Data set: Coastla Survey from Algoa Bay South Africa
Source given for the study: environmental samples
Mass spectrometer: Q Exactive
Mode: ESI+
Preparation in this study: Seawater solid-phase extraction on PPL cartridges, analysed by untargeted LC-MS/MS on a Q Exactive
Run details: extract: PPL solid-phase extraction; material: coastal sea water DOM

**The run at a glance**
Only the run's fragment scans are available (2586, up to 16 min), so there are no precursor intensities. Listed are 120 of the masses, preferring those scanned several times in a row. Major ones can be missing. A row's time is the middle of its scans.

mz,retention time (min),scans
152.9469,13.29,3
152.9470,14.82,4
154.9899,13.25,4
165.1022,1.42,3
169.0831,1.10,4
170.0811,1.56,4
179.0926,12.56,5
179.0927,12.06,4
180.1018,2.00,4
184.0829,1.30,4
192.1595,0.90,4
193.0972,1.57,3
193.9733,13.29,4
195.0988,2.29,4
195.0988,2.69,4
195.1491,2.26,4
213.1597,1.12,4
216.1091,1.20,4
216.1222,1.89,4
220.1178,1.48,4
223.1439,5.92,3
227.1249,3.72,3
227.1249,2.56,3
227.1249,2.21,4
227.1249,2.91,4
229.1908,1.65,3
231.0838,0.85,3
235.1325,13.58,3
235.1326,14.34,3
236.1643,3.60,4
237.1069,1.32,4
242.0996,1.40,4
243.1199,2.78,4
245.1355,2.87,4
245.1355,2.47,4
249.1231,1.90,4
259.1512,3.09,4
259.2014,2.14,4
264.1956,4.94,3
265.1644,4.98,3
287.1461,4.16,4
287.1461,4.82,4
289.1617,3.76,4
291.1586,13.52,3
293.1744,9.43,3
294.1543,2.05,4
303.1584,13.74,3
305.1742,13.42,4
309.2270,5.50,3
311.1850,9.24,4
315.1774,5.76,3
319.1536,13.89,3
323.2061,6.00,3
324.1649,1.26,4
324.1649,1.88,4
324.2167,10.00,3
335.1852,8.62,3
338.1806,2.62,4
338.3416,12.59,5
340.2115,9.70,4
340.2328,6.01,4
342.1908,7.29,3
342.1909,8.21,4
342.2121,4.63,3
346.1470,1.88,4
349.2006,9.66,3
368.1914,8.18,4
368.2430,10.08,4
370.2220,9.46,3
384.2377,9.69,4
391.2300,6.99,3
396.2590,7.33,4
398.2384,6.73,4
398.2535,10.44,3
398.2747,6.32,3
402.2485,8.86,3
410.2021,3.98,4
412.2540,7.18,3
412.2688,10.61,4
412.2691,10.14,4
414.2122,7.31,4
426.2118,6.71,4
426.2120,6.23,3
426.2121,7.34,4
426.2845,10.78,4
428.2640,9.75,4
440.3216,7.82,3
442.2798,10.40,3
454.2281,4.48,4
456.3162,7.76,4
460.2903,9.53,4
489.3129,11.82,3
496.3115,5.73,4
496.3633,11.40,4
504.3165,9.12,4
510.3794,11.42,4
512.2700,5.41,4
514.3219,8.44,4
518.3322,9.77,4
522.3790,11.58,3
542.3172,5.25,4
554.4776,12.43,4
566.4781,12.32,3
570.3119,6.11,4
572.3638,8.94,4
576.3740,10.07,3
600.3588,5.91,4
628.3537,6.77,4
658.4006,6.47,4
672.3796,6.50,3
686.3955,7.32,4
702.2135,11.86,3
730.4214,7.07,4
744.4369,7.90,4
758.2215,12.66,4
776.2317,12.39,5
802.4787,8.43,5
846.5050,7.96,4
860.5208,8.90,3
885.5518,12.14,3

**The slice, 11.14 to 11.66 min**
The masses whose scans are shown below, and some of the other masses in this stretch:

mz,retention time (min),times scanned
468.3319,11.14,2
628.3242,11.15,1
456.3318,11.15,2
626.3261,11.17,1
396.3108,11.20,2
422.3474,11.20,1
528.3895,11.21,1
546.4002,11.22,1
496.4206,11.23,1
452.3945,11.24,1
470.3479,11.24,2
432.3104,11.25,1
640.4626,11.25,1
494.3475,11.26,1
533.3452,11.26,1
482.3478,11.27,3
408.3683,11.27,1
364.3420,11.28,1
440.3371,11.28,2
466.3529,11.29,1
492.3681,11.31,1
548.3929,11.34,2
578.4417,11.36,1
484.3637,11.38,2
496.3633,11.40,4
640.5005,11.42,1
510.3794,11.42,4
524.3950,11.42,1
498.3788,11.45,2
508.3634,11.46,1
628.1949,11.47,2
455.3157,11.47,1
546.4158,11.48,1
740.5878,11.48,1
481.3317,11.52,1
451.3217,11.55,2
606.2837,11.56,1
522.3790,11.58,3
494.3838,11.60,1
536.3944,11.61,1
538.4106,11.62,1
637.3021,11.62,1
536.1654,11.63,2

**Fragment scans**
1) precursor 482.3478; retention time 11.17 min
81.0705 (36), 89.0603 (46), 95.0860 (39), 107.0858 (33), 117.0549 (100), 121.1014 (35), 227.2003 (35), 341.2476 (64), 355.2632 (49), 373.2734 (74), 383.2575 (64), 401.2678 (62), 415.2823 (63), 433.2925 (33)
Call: Tentative composition C27H48NO6+. Confidence 0.67.
Peak assignments:
- m/z 81.0705 C6H9+
- m/z 95.0860 C7H11+
- m/z 107.0858 C8H11+
- m/z 117.0549 C5H9O3+
- m/z 121.1014 C9H13+
- m/z 227.2003 C14H27O2+
- m/z 355.2632 C24H35O2+
- m/z 373.2734 C24H37O3+
- m/z 383.2575 C25H35O3+

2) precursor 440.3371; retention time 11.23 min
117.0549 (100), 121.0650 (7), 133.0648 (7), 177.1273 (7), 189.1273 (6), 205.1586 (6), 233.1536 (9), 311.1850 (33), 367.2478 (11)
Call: The ion is C25H46NO5+. Confidence 0.98.
Peak assignments:
- m/z 117.0549 C5H9O3+
- m/z 121.0650 C8H9O+
- m/z 133.0648 C9H9O+
- m/z 177.1273 C12H17O+
- m/z 189.1273 C13H17O+
- m/z 205.1586 C14H21O+
- m/z 233.1536 C15H21O2+
- m/z 311.1850 C17H27O5+
- m/z 367.2478 C21H35O5+ loss of C4H11N

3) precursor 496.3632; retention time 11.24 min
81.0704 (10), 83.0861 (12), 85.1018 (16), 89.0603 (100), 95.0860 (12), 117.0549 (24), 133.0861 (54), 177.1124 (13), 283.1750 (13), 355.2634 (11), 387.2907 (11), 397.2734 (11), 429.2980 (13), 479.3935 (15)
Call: Ion C28H50NO6+, likely [M+NH4]+ of C28H46O6; structure open. Confidence 0.84.
Peak assignments:
- m/z 81.0704 C6H9+
- m/z 83.0861 C6H11+
- m/z 85.1018 C6H13+
- m/z 95.0860 C7H11+
- m/z 117.0549 C5H9O3+
- m/z 387.2907 C25H39O3+
- m/z 397.2734 C26H37O3+

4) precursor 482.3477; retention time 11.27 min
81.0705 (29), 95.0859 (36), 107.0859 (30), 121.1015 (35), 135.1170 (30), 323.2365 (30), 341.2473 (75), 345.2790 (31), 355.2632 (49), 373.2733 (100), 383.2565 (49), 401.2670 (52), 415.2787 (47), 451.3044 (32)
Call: Tentative composition C27H48NO6+. Confidence 0.67.
Peak assignments:
- m/z 81.0705 C6H9+
- m/z 95.0859 C7H11+
- m/z 107.0859 C8H11+
- m/z 121.1015 C9H13+
- m/z 135.1170 C10H15+
- m/z 345.2790 C23H37O2+
- m/z 355.2632 C24H35O2+
- m/z 373.2733 C24H37O3+

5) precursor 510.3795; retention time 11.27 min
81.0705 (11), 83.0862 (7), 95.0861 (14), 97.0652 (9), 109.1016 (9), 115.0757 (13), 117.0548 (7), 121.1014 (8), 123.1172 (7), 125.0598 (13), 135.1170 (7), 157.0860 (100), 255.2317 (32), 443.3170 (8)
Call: Tentative composition C29H52NO6+. Confidence 0.75.
Peak assignments:
- m/z 81.0705 C6H9+
- m/z 83.0862 C6H11+
- m/z 95.0861 C7H11+
- m/z 97.0652 C6H9O+
- m/z 109.1016 C8H13+
- m/z 115.0757 C6H11O2+
- m/z 117.0548 C5H9O3+
- m/z 121.1014 C9H13+
- m/z 123.1172 C9H15+
- m/z 125.0598 C7H9O2+
- m/z 135.1170 C10H15+
- m/z 157.0860 C8H13O3+
- m/z 255.2317 C16H31O2+
- m/z 443.3170 C28H43O4+

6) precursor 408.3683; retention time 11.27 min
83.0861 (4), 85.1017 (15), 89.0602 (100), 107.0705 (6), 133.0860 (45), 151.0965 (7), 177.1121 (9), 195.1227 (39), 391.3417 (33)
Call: Tentatively 2-[2-[2-(2-tetradecoxyethoxy)ethoxy]ethoxy]ethanol, CCCCCCCCCCCCCCOCCOCCOCCOCCO or a related isomer (C22H46O5, [M+NH4]+). Confidence 0.68. Likely class: Organooxygen compounds.
Peak assignments:
- m/z 83.0861 C6H11+
- m/z 85.1017 C6H13+
- m/z 107.0705 C4H11O3+
- m/z 151.0965 C6H15O4+
- m/z 195.1227 C8H19O5+
- m/z 391.3417 C22H47O5+ loss of NH3

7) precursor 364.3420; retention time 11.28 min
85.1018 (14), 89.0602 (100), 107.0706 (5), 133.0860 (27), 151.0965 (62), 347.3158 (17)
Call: Tentatively 2-[2-(2-tetradecoxyethoxy)ethoxy]ethanol, CCCCCCCCCCCCCCOCCOCCOCCO or a related isomer (C20H42O4, [M+NH4]+). Confidence 0.61. Likely class: Organooxygen compounds.
Peak assignments:
- m/z 85.1018 C6H13+
- m/z 107.0706 C4H11O3+
- m/z 151.0965 C6H15O4+
- m/z 347.3158 C20H43O4+ loss of NH3

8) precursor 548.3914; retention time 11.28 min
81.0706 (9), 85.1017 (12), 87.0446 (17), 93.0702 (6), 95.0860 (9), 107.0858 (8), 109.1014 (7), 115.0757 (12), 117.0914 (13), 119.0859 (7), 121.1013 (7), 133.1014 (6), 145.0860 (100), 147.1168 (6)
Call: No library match. No formula scored well. Small ions: 147.1168 C11H15+, 145.0860 C7H13O3+, 133.1014 C10H13+, 121.1013 C9H13+, 119.0859 C9H11+, 117.0914 C6H13O2+, 115.0757 C6H11O2+, 109.1014 C8H13+, 107.0858 C8H11+, 95.0860 C7H11+, 93.0702 C7H9+, 87.0446 C4H7O2+, 85.1017 C6H13+.

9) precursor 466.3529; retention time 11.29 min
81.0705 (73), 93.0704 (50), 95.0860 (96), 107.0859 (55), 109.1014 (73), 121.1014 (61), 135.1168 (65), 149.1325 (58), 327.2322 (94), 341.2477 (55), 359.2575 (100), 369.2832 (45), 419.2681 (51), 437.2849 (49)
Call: Tentative composition C27H48NO5+. The call may need more than this one scan. Confidence 0.61.
Peak assignments:
- m/z 81.0705 C6H9+
- m/z 93.0704 C7H9+
- m/z 95.0860 C7H11+
- m/z 107.0859 C8H11+
- m/z 109.1014 C8H13+
- m/z 121.1014 C9H13+
- m/z 135.1168 C10H15+
- m/z 149.1325 C11H17+

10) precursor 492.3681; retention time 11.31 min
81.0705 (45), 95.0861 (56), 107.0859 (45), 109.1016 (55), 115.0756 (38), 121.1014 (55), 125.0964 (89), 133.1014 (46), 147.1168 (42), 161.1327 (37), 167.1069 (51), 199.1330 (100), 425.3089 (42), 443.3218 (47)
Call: The ion is C29H50NO5+. Confidence 0.99.
Peak assignments:
- m/z 81.0705 C6H9+
- m/z 95.0861 C7H11+
- m/z 107.0859 C8H11+
- m/z 109.1016 C8H13+
- m/z 115.0756 C6H11O2+
- m/z 121.1014 C9H13+
- m/z 125.0964 C8H13O+
- m/z 133.1014 C10H13+
- m/z 147.1168 C11H15+
- m/z 161.1327 C12H17+
- m/z 167.1069 C10H15O2+
- m/z 199.1330 C11H19O3+

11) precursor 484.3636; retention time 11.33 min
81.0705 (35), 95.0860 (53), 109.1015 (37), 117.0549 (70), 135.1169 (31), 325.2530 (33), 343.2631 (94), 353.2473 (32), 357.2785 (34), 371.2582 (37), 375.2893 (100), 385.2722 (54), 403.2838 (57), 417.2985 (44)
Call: Ion C27H50NO6+, likely [M+NH4]+ of C27H46O6; structure open. This scan alone may not settle the call. Confidence 0.86.
Peak assignments:
- m/z 81.0705 C6H9+
- m/z 95.0860 C7H11+
- m/z 109.1015 C8H13+
- m/z 117.0549 C5H9O3+
- m/z 135.1169 C10H15+
- m/z 353.2473 C24H33O2+
- m/z 357.2785 C24H37O2+
- m/z 371.2582 C24H35O3+
- m/z 375.2893 C24H39O3+
- m/z 403.2838 C25H39O4+

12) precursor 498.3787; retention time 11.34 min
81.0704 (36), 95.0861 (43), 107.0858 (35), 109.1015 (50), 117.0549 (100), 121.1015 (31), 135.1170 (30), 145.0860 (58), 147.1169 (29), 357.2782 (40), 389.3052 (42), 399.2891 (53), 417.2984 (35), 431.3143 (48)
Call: Tentative composition C28H52NO6+. Confidence 0.75.
Peak assignments:
- m/z 81.0704 C6H9+
- m/z 95.0861 C7H11+
- m/z 107.0858 C8H11+
- m/z 109.1015 C8H13+
- m/z 117.0549 C5H9O3+
- m/z 121.1015 C9H13+
- m/z 135.1170 C10H15+
- m/z 145.0860 C7H13O3+
- m/z 147.1169 C11H15+
- m/z 389.3052 C25H41O3+
- m/z 399.2891 C26H39O3+

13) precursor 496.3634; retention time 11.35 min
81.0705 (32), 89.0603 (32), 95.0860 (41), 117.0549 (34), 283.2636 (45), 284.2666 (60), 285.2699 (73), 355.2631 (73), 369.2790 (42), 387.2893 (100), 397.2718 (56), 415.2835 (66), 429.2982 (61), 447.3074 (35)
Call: Ion C28H50NO6+, likely [M+NH4]+ of C28H46O6; structure open. Confidence 0.87.
Peak assignments:
- m/z 81.0705 C6H9+
- m/z 95.0860 C7H11+
- m/z 117.0549 C5H9O3+
- m/z 283.2636 C18H35O2+
- m/z 369.2790 C25H37O2+
- m/z 387.2893 C25H39O3+

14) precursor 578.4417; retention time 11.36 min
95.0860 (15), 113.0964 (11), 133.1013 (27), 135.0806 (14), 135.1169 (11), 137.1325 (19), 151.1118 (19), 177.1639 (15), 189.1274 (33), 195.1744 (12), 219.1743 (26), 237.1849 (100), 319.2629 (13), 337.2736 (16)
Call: Ion C34H60NO6+, likely [M+NH4]+ of C34H56O6; structure open. Confidence 0.81.
Peak assignments:
- m/z 95.0860 C7H11+
- m/z 113.0964 C7H13O+
- m/z 133.1013 C10H13+
- m/z 135.0806 C9H11O+
- m/z 135.1169 C10H15+
- m/z 137.1325 C10H17+
- m/z 151.1118 C10H15O+
- m/z 177.1639 C13H21+
- m/z 189.1274 C13H17O+
- m/z 195.1744 C13H23O+
- m/z 219.1743 C15H23O+
- m/z 237.1849 C15H25O2+
- m/z 319.2629 C21H35O2+
- m/z 337.2736 C21H37O3+

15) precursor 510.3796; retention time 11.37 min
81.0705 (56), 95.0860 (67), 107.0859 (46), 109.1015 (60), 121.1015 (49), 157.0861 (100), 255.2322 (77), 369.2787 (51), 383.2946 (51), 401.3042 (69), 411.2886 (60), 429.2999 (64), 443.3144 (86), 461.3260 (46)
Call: Tentative composition C29H52NO6+. Confidence 0.75.
Peak assignments:
- m/z 81.0705 C6H9+
- m/z 95.0860 C7H11+
- m/z 107.0859 C8H11+
- m/z 109.1015 C8H13+
- m/z 121.1015 C9H13+
- m/z 157.0861 C8H13O3+
- m/z 255.2322 C16H31O2+
- m/z 383.2946 C26H39O2+
- m/z 429.2999 C27H41O4+
- m/z 461.3260 C28H45O5+

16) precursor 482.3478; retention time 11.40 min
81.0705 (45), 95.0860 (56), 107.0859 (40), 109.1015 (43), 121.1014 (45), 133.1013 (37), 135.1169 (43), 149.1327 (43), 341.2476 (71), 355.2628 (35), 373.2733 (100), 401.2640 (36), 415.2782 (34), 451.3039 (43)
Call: Tentative composition C27H48NO6+. Confidence 0.67.
Peak assignments:
- m/z 81.0705 C6H9+
- m/z 95.0860 C7H11+
- m/z 107.0859 C8H11+
- m/z 109.1015 C8H13+
- m/z 121.1014 C9H13+
- m/z 133.1013 C10H13+
- m/z 135.1169 C10H15+
- m/z 149.1327 C11H17+
- m/z 355.2628 C24H35O2+
- m/z 373.2733 C24H37O3+

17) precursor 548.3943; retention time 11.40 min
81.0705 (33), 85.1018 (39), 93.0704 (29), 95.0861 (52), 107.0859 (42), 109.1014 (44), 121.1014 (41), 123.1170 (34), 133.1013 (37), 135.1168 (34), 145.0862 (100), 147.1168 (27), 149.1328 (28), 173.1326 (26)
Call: Ion C32H54NO6+, likely [M+NH4]+ of C32H50O6; structure open. Confidence 0.83.
Peak assignments:
- m/z 81.0705 C6H9+
- m/z 85.1018 C6H13+
- m/z 93.0704 C7H9+
- m/z 95.0861 C7H11+
- m/z 107.0859 C8H11+
- m/z 109.1014 C8H13+
- m/z 121.1014 C9H13+
- m/z 123.1170 C9H15+
- m/z 133.1013 C10H13+
- m/z 135.1168 C10H15+
- m/z 145.0862 C7H13O3+
- m/z 147.1168 C11H15+
- m/z 149.1328 C11H17+
- m/z 173.1326 C13H17+

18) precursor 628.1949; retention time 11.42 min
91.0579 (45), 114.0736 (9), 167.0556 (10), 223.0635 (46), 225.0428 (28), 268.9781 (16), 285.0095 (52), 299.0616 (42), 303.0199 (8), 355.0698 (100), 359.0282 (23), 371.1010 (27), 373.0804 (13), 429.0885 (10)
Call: Reads as siloxane background ion. Confidence 0.95.

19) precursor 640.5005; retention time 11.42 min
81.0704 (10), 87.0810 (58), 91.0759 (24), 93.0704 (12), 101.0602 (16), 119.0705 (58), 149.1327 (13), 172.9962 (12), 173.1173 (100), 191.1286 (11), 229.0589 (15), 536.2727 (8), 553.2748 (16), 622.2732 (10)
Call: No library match. No formula scored well. Small ions: 173.1173 C9H17O3+, 149.1327 C11H17+, 119.0705 C5H11O3+, 101.0602 C5H9O2+, 93.0704 C7H9+, 91.0759 C4H11O2+, 87.0810 C5H11O+, 81.0704 C6H9+.

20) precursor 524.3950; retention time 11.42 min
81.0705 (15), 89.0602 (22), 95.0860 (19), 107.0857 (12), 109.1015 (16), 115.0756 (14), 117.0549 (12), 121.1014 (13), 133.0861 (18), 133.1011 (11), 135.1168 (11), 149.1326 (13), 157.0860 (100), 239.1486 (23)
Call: Tentative composition C30H54NO6+. Confidence 0.64.
Peak assignments:
- m/z 81.0705 C6H9+
- m/z 95.0860 C7H11+
- m/z 107.0857 C8H11+
- m/z 109.1015 C8H13+
- m/z 115.0756 C6H11O2+
- m/z 117.0549 C5H9O3+
- m/z 121.1014 C9H13+
- m/z 133.1011 C10H13+
- m/z 135.1168 C10H15+
- m/z 149.1326 C11H17+
- m/z 157.0860 C8H13O3+
- m/z 239.1486 C10H23O6+

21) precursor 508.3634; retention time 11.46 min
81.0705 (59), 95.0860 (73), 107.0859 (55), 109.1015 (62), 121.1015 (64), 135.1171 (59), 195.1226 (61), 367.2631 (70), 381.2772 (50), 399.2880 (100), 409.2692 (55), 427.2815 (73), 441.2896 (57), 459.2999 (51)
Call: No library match. No formula scored well. Small ions: 135.1171 C10H15+, 121.1015 C9H13+, 109.1015 C8H13+, 107.0859 C8H11+, 95.0860 C7H11+.

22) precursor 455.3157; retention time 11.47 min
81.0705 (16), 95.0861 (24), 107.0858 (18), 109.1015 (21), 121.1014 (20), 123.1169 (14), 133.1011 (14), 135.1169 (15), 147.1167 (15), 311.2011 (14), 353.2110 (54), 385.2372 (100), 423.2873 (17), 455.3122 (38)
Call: Tentative composition C29H43O4+. Confidence 0.72.
Peak assignments:
- m/z 81.0705 C6H9+
- m/z 95.0861 C7H11+
- m/z 107.0858 C8H11+
- m/z 109.1015 C8H13+
- m/z 121.1014 C9H13+
- m/z 123.1169 C9H15+
- m/z 133.1011 C10H13+
- m/z 135.1169 C10H15+
- m/z 147.1167 C11H15+
- m/z 311.2011 C21H27O2+
- m/z 353.2110 C23H29O3+
- m/z 385.2372 C24H33O4+ loss of C5H10
- m/z 455.3122 precursor

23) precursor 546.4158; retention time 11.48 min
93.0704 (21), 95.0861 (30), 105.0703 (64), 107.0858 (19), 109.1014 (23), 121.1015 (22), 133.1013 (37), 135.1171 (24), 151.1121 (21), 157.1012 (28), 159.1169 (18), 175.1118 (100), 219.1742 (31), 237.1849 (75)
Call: Ion C33H56NO5+, likely [M+NH4]+ of C33H52O5; structure open. Confidence 0.82.
Peak assignments:
- m/z 93.0704 C7H9+
- m/z 95.0861 C7H11+
- m/z 105.0703 C8H9+
- m/z 107.0858 C8H11+
- m/z 109.1014 C8H13+
- m/z 121.1015 C9H13+
- m/z 133.1013 C10H13+
- m/z 135.1171 C10H15+
- m/z 151.1121 C10H15O+
- m/z 157.1012 C12H13+
- m/z 159.1169 C12H15+
- m/z 175.1118 C12H15O+
- m/z 219.1742 C15H23O+
- m/z 237.1849 C15H25O2+

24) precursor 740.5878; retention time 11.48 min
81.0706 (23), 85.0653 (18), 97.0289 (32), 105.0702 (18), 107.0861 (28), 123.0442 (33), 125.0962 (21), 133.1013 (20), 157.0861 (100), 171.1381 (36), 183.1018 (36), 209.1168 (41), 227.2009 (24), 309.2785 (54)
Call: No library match. No formula scored well. Small ions: 171.1381 C10H19O2+, 157.0861 C8H13O3+, 133.1013 C10H13+, 125.0962 C8H13O+, 123.0442 C7H7O2+, 107.0861 C8H11+, 105.0702 C8H9+, 97.0289 C5H5O2+, 85.0653 C5H9O+.

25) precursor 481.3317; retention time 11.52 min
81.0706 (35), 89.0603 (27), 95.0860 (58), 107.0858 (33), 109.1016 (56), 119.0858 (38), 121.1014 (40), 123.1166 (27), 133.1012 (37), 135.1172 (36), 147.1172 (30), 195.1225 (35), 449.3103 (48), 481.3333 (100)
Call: Tentative composition C31H45O4+. Another ion of the same compound would help confirm this. Confidence 0.67.
Peak assignments:
- m/z 81.0706 C6H9+
- m/z 95.0860 C7H11+
- m/z 107.0858 C8H11+
- m/z 109.1016 C8H13+
- m/z 119.0858 C9H11+
- m/z 121.1014 C9H13+
- m/z 123.1166 C9H15+
- m/z 133.1012 C10H13+
- m/z 135.1172 C10H15+
- m/z 147.1172 C11H15+
- m/z 481.3333 precursor

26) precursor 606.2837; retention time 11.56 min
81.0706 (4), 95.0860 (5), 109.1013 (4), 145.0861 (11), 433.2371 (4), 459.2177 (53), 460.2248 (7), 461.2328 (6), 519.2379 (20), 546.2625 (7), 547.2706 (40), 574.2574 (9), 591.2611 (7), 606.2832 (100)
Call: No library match. No formula scored well. Losses from the precursor: CH4O to 574.2574, C2H4O2 to 546.2625. Small ions: 145.0861 C7H13O3+, 109.1013 C8H13+, 95.0860 C7H11+.

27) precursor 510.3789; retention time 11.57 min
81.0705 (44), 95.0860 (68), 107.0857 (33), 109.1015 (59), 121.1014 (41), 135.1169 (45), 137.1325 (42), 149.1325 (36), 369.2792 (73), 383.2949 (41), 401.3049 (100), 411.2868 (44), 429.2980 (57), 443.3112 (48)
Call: Ion C29H52NO6+, likely [M+NH4]+ of C29H48O6; structure open. Confidence 0.90.
Peak assignments:
- m/z 81.0705 C6H9+
- m/z 95.0860 C7H11+
- m/z 107.0857 C8H11+
- m/z 109.1015 C8H13+
- m/z 121.1014 C9H13+
- m/z 135.1169 C10H15+
- m/z 137.1325 C10H17+
- m/z 149.1325 C11H17+
- m/z 383.2949 C26H39O2+
- m/z 401.3049 C26H41O3+

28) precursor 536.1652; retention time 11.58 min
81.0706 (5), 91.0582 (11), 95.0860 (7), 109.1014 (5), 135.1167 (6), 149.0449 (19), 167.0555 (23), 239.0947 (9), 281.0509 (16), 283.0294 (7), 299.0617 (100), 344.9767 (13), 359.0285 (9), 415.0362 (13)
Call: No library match. No formula scored well. Small ions: 149.0449 C5H9O5+, 135.1167 C10H15+, 109.1014 C8H13+, 95.0860 C7H11+.

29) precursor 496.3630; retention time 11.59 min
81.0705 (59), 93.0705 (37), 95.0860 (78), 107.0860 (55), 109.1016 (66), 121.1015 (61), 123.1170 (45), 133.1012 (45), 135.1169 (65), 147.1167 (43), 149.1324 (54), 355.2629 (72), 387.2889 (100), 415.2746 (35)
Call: Ion C28H50NO6+, likely [M+NH4]+ of C28H46O6; structure open. Confidence 0.86.
Peak assignments:
- m/z 81.0705 C6H9+
- m/z 93.0705 C7H9+
- m/z 95.0860 C7H11+
- m/z 107.0860 C8H11+
- m/z 109.1016 C8H13+
- m/z 121.1015 C9H13+
- m/z 123.1170 C9H15+
- m/z 133.1012 C10H13+
- m/z 135.1169 C10H15+
- m/z 147.1167 C11H15+
- m/z 149.1324 C11H17+
- m/z 387.2889 C25H39O3+

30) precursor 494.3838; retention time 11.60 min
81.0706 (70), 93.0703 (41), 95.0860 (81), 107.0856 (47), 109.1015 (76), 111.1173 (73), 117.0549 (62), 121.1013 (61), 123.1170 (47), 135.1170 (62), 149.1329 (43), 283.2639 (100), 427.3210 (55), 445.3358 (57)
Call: Ion C29H52NO5+, likely [M+NH4]+ of C29H48O5; structure open. Confidence 0.96.
Peak assignments:
- m/z 81.0706 C6H9+
- m/z 93.0703 C7H9+
- m/z 95.0860 C7H11+
- m/z 107.0856 C8H11+
- m/z 109.1015 C8H13+
- m/z 111.1173 C8H15+
- m/z 117.0549 C5H9O3+
- m/z 121.1013 C9H13+
- m/z 123.1170 C9H15+
- m/z 135.1170 C10H15+
- m/z 149.1329 C11H17+
- m/z 283.2639 C18H35O2+
- m/z 427.3210 C28H43O3+

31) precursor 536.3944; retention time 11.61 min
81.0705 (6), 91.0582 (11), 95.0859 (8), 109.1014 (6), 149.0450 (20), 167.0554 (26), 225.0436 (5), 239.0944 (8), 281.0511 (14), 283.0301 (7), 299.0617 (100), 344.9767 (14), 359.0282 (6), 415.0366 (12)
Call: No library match. No formula scored well. Small ions: 149.0450 C5H9O5+, 109.1014 C8H13+, 95.0859 C7H11+.

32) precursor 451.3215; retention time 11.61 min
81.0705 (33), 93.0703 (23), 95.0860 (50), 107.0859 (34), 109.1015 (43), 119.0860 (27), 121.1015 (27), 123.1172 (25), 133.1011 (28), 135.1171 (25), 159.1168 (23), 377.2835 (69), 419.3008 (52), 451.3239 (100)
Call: Tentative composition C30H43O3+. Confidence 0.82.
Peak assignments:
- m/z 81.0705 C6H9+
- m/z 93.0703 C7H9+
- m/z 95.0860 C7H11+
- m/z 107.0859 C8H11+
- m/z 109.1015 C8H13+
- m/z 119.0860 C9H11+
- m/z 121.1015 C9H13+
- m/z 123.1172 C9H15+
- m/z 133.1011 C10H13+
- m/z 135.1171 C10H15+
- m/z 159.1168 C12H15+
- m/z 377.2835 C27H37O+ loss of C3H6O2
- m/z 451.3239 precursor

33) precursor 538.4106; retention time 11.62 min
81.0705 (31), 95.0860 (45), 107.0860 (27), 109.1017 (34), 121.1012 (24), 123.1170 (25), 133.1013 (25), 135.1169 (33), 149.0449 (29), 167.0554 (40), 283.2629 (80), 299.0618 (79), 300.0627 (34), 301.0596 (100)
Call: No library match. No formula scored well. Small ions: 149.0449 C5H9O5+, 135.1169 C10H15+, 133.1013 C10H13+, 123.1170 C9H15+, 121.1012 C9H13+, 109.1017 C8H13+, 107.0860 C8H11+, 95.0860 C7H11+.

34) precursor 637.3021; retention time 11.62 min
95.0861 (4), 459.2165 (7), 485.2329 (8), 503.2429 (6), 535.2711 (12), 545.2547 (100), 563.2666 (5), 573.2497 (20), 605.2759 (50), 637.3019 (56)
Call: Ion C37H41N4O6+, likely [M+H]+ of C37H40N4O6; structure open. Confidence 0.97. Likely class: Tetrapyrroles and derivatives.
Peak assignments:
- m/z 95.0861 C7H11+
- m/z 459.2165 C29H31O5+
- m/z 503.2429 C31H35O6+
- m/z 535.2711 C33H35N4O3+
- m/z 545.2547 C34H33N4O3+ loss of C3H8O3
- m/z 563.2666 C34H35N4O4+ loss of C3H6O2
- m/z 573.2497 C35H33N4O4+
- m/z 605.2759 C36H37N4O5+ loss of CH4O
- m/z 637.3019 precursor
Ranked candidates for C37H40N4O6 [M+H]+:
- 26% C=Cc1c(C)c2cc3nc(c(CC(=O)OC)c4nc(cc5[nH]c(cc1[nH]2)c(C)c5CC)C(C)=C4C(=O)OC)C(=CCC(=O)OC)C3C
- 3% C=Cc1c(C)c2cc3nc(c(CCC(=O)OC)c4nc(cc5[nH]c(cc1[nH]2)c(C)c5CC)C(C)=C4C(=O)OC)C(CCC(=O)O)=C3C
- 71% something else

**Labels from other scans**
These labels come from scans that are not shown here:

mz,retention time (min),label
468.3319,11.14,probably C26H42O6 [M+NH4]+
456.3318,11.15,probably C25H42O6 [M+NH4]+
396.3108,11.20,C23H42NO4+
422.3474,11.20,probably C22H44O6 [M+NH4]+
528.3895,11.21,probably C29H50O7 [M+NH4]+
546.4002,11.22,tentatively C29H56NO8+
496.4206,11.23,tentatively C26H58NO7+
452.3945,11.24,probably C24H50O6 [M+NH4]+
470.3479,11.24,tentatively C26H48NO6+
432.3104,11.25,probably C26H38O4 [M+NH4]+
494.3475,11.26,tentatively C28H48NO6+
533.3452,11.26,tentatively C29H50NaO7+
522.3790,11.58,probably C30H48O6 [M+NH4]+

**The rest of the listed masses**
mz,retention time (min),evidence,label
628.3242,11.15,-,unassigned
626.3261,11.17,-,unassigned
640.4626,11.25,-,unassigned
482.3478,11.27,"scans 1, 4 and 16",tentatively C27H48NO6+
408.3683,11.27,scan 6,"tentatively 2-[2-[2-(2-tetradecoxyethoxy)ethoxy]ethoxy]ethanol or an isomer, C22H46O5 [M+NH4]+, usually a lab contaminant"
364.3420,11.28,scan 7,"tentatively 2-[2-(2-tetradecoxyethoxy)ethoxy]ethanol or an isomer, C20H42O4 [M+NH4]+, usually a lab contaminant"
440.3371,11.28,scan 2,C25H46NO5+
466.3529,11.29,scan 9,tentatively C27H48NO5+
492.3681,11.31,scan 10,C29H50NO5+
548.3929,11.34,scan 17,probably C32H50O6 [M+NH4]+
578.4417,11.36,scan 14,probably C34H56O6 [M+NH4]+
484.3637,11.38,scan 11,probably C27H46O6 [M+NH4]+
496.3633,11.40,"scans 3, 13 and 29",probably C28H46O6 [M+NH4]+
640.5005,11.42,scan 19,unassigned
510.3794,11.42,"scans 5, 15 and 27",probably C29H48O6 [M+NH4]+
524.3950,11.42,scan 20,tentatively C30H54NO6+
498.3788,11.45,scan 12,tentatively C28H52NO6+
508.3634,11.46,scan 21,unassigned
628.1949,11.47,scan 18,probably a siloxane background ion
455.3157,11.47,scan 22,tentatively C29H43O4+
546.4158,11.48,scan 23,probably C33H52O5 [M+NH4]+
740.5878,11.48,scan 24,unassigned
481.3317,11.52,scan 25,tentatively C31H45O4+
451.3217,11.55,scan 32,tentatively C30H43O3+
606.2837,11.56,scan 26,unassigned
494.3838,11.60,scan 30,probably C29H48O5 [M+NH4]+
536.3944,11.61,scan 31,unassigned
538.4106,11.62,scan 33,unassigned
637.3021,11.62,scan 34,probably C37H40N4O6 [M+H]+
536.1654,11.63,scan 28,unassigned